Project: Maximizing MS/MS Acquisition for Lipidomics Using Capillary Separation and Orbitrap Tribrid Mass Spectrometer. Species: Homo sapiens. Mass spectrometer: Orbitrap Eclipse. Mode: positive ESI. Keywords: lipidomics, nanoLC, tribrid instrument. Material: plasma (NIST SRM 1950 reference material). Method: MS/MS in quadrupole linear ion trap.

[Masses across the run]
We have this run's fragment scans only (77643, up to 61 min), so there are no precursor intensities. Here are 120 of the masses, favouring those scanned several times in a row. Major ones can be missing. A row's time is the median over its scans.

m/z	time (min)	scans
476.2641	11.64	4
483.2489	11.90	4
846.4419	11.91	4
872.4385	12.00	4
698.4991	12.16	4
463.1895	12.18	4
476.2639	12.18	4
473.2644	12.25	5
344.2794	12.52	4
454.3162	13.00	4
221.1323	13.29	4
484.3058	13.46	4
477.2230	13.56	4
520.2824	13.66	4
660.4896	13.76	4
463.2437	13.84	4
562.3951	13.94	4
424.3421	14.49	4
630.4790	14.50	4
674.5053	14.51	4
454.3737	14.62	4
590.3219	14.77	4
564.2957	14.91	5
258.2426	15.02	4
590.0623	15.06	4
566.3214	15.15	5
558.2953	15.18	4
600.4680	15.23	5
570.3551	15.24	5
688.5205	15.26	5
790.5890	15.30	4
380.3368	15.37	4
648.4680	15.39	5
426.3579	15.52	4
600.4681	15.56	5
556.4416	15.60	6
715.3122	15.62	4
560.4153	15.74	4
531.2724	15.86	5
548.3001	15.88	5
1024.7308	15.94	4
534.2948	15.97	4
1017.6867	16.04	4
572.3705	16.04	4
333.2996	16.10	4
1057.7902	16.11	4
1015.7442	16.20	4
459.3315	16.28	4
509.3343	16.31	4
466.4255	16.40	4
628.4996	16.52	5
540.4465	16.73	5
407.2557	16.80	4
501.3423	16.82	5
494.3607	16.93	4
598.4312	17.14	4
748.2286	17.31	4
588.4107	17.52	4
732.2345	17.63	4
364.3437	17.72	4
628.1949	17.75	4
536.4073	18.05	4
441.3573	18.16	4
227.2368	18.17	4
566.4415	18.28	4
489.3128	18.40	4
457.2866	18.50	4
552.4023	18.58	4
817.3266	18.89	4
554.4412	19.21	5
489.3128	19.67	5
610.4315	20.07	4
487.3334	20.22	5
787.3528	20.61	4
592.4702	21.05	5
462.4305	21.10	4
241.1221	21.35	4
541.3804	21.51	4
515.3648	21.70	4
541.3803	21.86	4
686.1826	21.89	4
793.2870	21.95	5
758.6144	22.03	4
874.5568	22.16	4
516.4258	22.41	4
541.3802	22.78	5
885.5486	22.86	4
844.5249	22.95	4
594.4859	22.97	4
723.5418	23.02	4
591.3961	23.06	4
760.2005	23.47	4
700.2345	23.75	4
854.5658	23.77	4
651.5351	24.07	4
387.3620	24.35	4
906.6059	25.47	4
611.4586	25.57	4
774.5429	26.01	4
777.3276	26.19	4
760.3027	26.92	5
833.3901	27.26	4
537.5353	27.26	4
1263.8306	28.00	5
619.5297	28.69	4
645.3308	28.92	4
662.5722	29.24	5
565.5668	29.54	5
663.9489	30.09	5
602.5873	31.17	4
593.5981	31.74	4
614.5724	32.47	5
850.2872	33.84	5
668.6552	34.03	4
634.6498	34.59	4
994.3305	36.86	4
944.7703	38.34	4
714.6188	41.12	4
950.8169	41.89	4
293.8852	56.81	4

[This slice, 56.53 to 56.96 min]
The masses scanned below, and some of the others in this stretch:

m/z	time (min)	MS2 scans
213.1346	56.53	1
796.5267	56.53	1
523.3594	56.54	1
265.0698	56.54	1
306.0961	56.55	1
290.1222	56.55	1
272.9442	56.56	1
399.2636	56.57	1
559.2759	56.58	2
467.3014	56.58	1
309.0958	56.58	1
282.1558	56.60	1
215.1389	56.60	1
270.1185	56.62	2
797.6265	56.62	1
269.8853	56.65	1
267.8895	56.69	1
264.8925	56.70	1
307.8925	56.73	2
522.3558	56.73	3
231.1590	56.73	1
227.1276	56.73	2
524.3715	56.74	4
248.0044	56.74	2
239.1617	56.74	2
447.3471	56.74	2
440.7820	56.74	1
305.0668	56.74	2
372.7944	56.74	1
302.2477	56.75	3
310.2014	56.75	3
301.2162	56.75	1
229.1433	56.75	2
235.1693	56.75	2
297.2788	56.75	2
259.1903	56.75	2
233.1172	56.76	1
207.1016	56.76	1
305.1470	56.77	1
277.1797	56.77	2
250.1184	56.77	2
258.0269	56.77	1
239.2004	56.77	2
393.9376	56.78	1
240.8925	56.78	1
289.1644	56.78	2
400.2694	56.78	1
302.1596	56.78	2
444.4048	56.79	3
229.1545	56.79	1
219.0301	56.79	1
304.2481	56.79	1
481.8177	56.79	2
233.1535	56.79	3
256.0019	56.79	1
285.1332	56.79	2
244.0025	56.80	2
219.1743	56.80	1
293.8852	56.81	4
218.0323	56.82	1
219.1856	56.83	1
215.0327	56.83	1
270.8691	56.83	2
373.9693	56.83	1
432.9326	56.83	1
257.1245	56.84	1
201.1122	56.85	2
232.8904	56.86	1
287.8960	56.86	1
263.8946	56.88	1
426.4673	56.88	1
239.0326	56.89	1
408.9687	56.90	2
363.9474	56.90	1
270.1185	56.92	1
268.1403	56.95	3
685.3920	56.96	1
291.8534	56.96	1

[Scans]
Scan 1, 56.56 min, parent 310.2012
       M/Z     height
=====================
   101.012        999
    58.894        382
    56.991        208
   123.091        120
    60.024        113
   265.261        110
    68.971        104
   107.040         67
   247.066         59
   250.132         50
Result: Tentative composition C17H28NO4+. A better scan would help confirm this.

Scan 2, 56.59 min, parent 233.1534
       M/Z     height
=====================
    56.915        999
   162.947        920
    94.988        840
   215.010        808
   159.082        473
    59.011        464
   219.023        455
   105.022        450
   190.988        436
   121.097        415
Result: Tentative composition C15H21O2+.

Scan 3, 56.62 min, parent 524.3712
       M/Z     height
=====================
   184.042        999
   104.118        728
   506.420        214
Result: Tentative composition C26H55NO7P+. A better scan would help confirm this.

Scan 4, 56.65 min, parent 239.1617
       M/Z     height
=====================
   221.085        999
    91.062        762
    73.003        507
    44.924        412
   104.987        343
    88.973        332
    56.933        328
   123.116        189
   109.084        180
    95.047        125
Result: Not annotated.

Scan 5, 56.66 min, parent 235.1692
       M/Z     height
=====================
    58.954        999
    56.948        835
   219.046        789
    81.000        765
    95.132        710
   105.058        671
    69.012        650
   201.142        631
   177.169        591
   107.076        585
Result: Tentative composition C15H23O2+. Some main peaks are unassigned, so the spectrum may be mixed.

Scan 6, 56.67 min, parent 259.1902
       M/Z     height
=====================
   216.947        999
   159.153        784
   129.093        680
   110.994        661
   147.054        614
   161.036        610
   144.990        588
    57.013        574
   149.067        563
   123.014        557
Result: Tentative composition C14H27O4+. Another ion of the same compound would help confirm this. Some main peaks are unassigned, so the spectrum may be mixed.

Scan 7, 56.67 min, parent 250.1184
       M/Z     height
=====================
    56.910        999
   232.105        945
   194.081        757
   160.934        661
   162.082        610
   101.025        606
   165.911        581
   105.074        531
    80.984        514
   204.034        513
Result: Unknown.

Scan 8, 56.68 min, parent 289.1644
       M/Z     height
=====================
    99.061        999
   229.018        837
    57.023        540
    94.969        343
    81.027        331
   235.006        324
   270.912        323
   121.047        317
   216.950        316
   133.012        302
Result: Not annotated.

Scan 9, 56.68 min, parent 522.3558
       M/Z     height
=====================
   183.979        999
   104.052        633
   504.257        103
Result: Tentative composition C26H53NO7P+.

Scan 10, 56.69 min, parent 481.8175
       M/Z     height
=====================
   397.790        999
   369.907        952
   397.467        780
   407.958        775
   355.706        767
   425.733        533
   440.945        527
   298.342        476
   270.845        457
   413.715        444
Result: Reads as inorganic or metal-containing ion.

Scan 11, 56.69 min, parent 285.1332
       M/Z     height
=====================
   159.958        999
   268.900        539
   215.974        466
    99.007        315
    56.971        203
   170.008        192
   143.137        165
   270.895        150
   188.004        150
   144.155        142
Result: Unassigned.

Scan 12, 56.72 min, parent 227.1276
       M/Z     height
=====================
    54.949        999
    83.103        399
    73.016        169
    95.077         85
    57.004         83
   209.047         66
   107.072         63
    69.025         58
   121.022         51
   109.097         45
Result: Composition C12H19O4+; not identified further. A better scan would help confirm this. Some main peaks are unassigned, so the spectrum may be mixed.

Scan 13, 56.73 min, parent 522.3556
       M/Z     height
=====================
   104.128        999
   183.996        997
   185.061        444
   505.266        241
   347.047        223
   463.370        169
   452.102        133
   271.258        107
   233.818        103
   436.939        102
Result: Tentative composition C26H53NO7P+. A better scan would help confirm this. Some main peaks are unassigned, so the spectrum may be mixed.

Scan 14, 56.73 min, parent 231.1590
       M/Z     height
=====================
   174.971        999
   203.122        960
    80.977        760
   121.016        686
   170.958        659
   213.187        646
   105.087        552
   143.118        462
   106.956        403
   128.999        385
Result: Tentative composition C12H23O4+.

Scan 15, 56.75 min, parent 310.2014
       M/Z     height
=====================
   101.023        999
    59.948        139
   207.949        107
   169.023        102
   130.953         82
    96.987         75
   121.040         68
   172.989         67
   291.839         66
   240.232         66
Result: Composition C17H28NO4+; not identified further.
Assigned peaks:
  m/z 101.023 C4H5O3+

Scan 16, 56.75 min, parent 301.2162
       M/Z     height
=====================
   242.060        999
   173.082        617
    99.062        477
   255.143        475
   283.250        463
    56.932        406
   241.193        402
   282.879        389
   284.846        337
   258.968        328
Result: Not annotated.

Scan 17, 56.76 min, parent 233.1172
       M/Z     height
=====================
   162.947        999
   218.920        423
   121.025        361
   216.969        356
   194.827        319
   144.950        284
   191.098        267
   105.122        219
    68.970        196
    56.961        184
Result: Tentative composition C14H17O3+. Another ion of the same compound would help confirm this. Some main peaks are unassigned, so the spectrum may be mixed.

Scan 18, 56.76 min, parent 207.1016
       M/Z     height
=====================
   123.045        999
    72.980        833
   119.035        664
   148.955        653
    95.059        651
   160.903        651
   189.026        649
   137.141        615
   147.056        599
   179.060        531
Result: Tentative composition C12H15O3+. Some main peaks are unassigned, so the spectrum may be mixed.

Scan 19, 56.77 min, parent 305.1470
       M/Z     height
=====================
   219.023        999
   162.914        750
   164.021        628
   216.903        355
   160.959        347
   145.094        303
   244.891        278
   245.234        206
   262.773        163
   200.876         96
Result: Tentative composition C14H22N2NaO4+. Another ion of the same compound would help confirm this. Some main peaks are unassigned, so the spectrum may be mixed.

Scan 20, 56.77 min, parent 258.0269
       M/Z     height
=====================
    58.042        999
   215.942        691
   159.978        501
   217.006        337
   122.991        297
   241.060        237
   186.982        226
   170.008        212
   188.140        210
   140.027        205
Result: Not annotated.

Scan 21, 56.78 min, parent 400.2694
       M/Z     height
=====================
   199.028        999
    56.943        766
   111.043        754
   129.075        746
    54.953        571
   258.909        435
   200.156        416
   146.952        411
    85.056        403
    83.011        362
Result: Tentative composition C21H38NO6+. Some main peaks are unassigned, so the spectrum may be mixed.

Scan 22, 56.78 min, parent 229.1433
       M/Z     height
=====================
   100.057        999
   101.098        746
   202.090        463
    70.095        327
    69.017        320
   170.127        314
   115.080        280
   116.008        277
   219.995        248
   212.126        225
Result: Tentative composition C12H21O4+. Another ion of the same compound would help confirm this. Some main peaks are unassigned, so the spectrum may be mixed.

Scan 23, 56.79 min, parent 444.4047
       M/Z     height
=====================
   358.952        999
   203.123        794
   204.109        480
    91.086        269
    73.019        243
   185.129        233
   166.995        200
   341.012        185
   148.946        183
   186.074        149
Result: Tentative composition C26H54NO4+. Some main peaks are unassigned, so the spectrum may be mixed.

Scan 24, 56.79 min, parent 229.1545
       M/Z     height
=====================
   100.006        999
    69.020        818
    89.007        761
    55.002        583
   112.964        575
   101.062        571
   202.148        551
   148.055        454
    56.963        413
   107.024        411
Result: Tentative composition C11H21N2O3+. A better scan would help confirm this. Some main peaks are unassigned, so the spectrum may be mixed.

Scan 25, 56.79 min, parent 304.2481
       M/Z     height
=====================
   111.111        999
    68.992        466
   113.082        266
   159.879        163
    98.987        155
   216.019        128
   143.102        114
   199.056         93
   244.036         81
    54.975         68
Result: Composition C16H34NO4+; not identified further. A better scan would help confirm this. Some main peaks are unassigned, so the spectrum may be mixed.

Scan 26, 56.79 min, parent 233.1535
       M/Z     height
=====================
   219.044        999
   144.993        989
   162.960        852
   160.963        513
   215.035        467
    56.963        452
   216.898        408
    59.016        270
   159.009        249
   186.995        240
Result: No confident match or formula.

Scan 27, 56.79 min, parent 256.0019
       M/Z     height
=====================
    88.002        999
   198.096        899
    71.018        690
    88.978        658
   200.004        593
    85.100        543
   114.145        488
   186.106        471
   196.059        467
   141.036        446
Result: No confident match or formula.

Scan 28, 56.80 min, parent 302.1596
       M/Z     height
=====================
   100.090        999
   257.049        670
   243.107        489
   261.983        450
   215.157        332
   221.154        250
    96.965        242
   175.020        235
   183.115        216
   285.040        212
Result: Composition C14H24NO6+; not identified further. A better scan would help confirm this. Some main peaks are unassigned, so the spectrum may be mixed.

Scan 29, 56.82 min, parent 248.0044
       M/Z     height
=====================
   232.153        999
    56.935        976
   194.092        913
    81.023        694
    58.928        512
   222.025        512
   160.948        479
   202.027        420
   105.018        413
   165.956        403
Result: No annotation.

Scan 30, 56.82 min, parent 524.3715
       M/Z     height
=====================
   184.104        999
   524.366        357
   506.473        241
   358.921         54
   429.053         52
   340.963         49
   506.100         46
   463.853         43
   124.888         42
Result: Tentative composition C26H55NO7P+. A better scan would help confirm this. Some main peaks are unassigned, so the spectrum may be mixed.

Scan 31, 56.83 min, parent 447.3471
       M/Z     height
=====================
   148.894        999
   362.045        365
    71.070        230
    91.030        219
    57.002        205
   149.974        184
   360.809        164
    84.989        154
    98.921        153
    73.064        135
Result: Tentative composition C28H47O4+. Some main peaks are unassigned, so the spectrum may be mixed.

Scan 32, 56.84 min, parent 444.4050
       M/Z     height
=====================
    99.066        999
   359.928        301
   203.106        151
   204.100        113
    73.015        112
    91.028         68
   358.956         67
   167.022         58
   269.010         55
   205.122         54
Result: Composition C26H54NO4+; not identified further. A better scan would help confirm this.

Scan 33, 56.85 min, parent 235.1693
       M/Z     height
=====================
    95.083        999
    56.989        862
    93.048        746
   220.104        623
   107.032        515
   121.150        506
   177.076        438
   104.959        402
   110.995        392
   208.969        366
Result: Tentative composition C15H23O2+. Some main peaks are unassigned, so the spectrum may be mixed.

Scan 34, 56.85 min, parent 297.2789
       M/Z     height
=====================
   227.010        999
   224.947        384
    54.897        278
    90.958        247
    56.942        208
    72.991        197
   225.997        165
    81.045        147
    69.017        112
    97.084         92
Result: Tentative composition C19H37O2+. Some main peaks are unassigned, so the spectrum may be mixed.

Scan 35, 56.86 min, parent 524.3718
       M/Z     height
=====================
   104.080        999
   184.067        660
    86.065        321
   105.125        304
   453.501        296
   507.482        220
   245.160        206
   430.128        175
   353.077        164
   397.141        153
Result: Tentative composition C26H55NO7P+. Some main peaks are unassigned, so the spectrum may be mixed.

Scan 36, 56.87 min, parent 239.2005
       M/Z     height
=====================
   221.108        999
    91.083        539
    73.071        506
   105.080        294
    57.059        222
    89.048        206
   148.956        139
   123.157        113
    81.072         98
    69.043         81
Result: Tentative composition C15H27O2+. Some main peaks are unassigned, so the spectrum may be mixed.

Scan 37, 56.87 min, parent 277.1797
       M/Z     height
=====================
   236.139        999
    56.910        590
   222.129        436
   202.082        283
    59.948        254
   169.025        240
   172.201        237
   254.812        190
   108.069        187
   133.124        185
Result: Tentative composition C17H25O3+. Some main peaks are unassigned, so the spectrum may be mixed.

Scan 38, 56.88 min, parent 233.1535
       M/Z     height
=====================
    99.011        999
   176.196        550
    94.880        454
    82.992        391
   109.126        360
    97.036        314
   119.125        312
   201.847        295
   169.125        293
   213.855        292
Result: Unassigned.

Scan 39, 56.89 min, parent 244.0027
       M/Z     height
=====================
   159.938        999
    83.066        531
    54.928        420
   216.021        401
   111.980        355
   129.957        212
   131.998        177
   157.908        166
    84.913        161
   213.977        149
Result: Reads as inorganic or metal-containing ion.

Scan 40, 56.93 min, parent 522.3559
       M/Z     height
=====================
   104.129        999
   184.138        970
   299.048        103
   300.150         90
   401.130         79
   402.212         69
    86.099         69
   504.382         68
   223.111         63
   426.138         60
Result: Tentative composition C26H53NO7P+.

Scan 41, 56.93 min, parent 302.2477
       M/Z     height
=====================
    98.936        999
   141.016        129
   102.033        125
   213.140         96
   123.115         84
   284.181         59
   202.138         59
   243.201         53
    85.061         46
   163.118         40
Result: Tentative composition C20H32NO+. Some main peaks are unassigned, so the spectrum may be mixed.

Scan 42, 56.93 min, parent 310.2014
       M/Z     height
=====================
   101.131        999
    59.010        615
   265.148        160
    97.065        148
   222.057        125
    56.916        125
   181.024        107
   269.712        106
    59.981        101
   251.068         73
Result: Tentative composition C17H28NO4+.

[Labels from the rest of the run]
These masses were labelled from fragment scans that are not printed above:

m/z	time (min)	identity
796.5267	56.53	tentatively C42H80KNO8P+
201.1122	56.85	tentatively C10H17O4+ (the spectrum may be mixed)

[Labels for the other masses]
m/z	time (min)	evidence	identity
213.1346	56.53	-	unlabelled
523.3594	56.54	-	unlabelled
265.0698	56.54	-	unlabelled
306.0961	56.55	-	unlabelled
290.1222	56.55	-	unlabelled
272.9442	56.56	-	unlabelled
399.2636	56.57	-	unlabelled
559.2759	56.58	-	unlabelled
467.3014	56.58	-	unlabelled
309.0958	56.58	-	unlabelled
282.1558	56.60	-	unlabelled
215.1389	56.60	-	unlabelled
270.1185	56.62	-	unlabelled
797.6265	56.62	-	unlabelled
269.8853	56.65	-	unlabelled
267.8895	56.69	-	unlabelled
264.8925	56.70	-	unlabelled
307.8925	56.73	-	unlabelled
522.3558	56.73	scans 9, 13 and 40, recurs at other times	tentatively C26H53NO7P+ (perhaps background, or a peak's tail)
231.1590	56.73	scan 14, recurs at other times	tentatively C12H23O4+ (perhaps background, or a peak's tail)
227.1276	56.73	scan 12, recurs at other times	probably C12H19O4+ (the spectrum may be mixed) (perhaps background, or a peak's tail)
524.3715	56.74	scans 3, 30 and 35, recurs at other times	tentatively C26H55NO7P+ (perhaps background, or a peak's tail)
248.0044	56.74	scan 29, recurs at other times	unlabelled (perhaps background, or a peak's tail)
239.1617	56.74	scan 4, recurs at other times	unlabelled (perhaps background, or a peak's tail)
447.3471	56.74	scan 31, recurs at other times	tentatively C28H47O4+ (the spectrum may be mixed) (perhaps background, or a peak's tail)
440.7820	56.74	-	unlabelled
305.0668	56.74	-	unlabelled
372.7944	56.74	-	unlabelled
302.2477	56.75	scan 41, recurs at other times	tentatively C20H32NO+ (the spectrum may be mixed) (perhaps background, or a peak's tail)
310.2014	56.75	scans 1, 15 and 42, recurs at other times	tentatively C17H28NO4+ (perhaps background, or a peak's tail)
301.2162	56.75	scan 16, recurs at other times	unlabelled (perhaps background, or a peak's tail)
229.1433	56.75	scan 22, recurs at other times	tentatively C12H21O4+ (the spectrum may be mixed) (perhaps background, or a peak's tail)
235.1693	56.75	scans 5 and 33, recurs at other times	tentatively C15H23O2+ (the spectrum may be mixed) (perhaps background, or a peak's tail)
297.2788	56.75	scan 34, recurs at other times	tentatively C19H37O2+ (the spectrum may be mixed) (perhaps background, or a peak's tail)
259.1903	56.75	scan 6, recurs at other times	tentatively C14H27O4+ (the spectrum may be mixed) (perhaps background, or a peak's tail)
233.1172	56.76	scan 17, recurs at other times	tentatively C14H17O3+ (the spectrum may be mixed) (perhaps background, or a peak's tail)
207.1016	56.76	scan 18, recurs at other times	tentatively C12H15O3+ (the spectrum may be mixed) (perhaps background, or a peak's tail)
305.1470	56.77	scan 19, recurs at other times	tentatively C14H22N2NaO4+ (the spectrum may be mixed) (perhaps background, or a peak's tail)
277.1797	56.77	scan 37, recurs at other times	tentatively C17H25O3+ (the spectrum may be mixed) (perhaps background, or a peak's tail)
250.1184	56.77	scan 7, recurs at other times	unlabelled (perhaps background, or a peak's tail)
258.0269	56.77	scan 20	unlabelled
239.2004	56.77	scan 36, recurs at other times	tentatively C15H27O2+ (the spectrum may be mixed) (perhaps background, or a peak's tail)
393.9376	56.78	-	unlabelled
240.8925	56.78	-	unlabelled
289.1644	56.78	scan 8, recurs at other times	unlabelled (perhaps background, or a peak's tail)
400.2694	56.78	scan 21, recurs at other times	tentatively C21H38NO6+ (the spectrum may be mixed) (perhaps background, or a peak's tail)
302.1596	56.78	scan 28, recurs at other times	probably C14H24NO6+ (the spectrum may be mixed) (perhaps background, or a peak's tail)
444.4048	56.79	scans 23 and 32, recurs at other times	tentatively C26H54NO4+ (the spectrum may be mixed) (perhaps background, or a peak's tail)
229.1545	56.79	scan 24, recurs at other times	tentatively C11H21N2O3+ (the spectrum may be mixed) (perhaps background, or a peak's tail)
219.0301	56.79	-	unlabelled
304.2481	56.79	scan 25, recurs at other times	probably C16H34NO4+ (the spectrum may be mixed) (perhaps background, or a peak's tail)
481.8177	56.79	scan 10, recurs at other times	probably an inorganic or metal-containing ion (perhaps background, or a peak's tail)
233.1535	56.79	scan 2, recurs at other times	tentatively C15H21O2+ (perhaps background, or a peak's tail)
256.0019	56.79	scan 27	unlabelled
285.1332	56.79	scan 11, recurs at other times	unlabelled (perhaps background, or a peak's tail)
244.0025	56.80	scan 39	probably an inorganic or metal-containing ion
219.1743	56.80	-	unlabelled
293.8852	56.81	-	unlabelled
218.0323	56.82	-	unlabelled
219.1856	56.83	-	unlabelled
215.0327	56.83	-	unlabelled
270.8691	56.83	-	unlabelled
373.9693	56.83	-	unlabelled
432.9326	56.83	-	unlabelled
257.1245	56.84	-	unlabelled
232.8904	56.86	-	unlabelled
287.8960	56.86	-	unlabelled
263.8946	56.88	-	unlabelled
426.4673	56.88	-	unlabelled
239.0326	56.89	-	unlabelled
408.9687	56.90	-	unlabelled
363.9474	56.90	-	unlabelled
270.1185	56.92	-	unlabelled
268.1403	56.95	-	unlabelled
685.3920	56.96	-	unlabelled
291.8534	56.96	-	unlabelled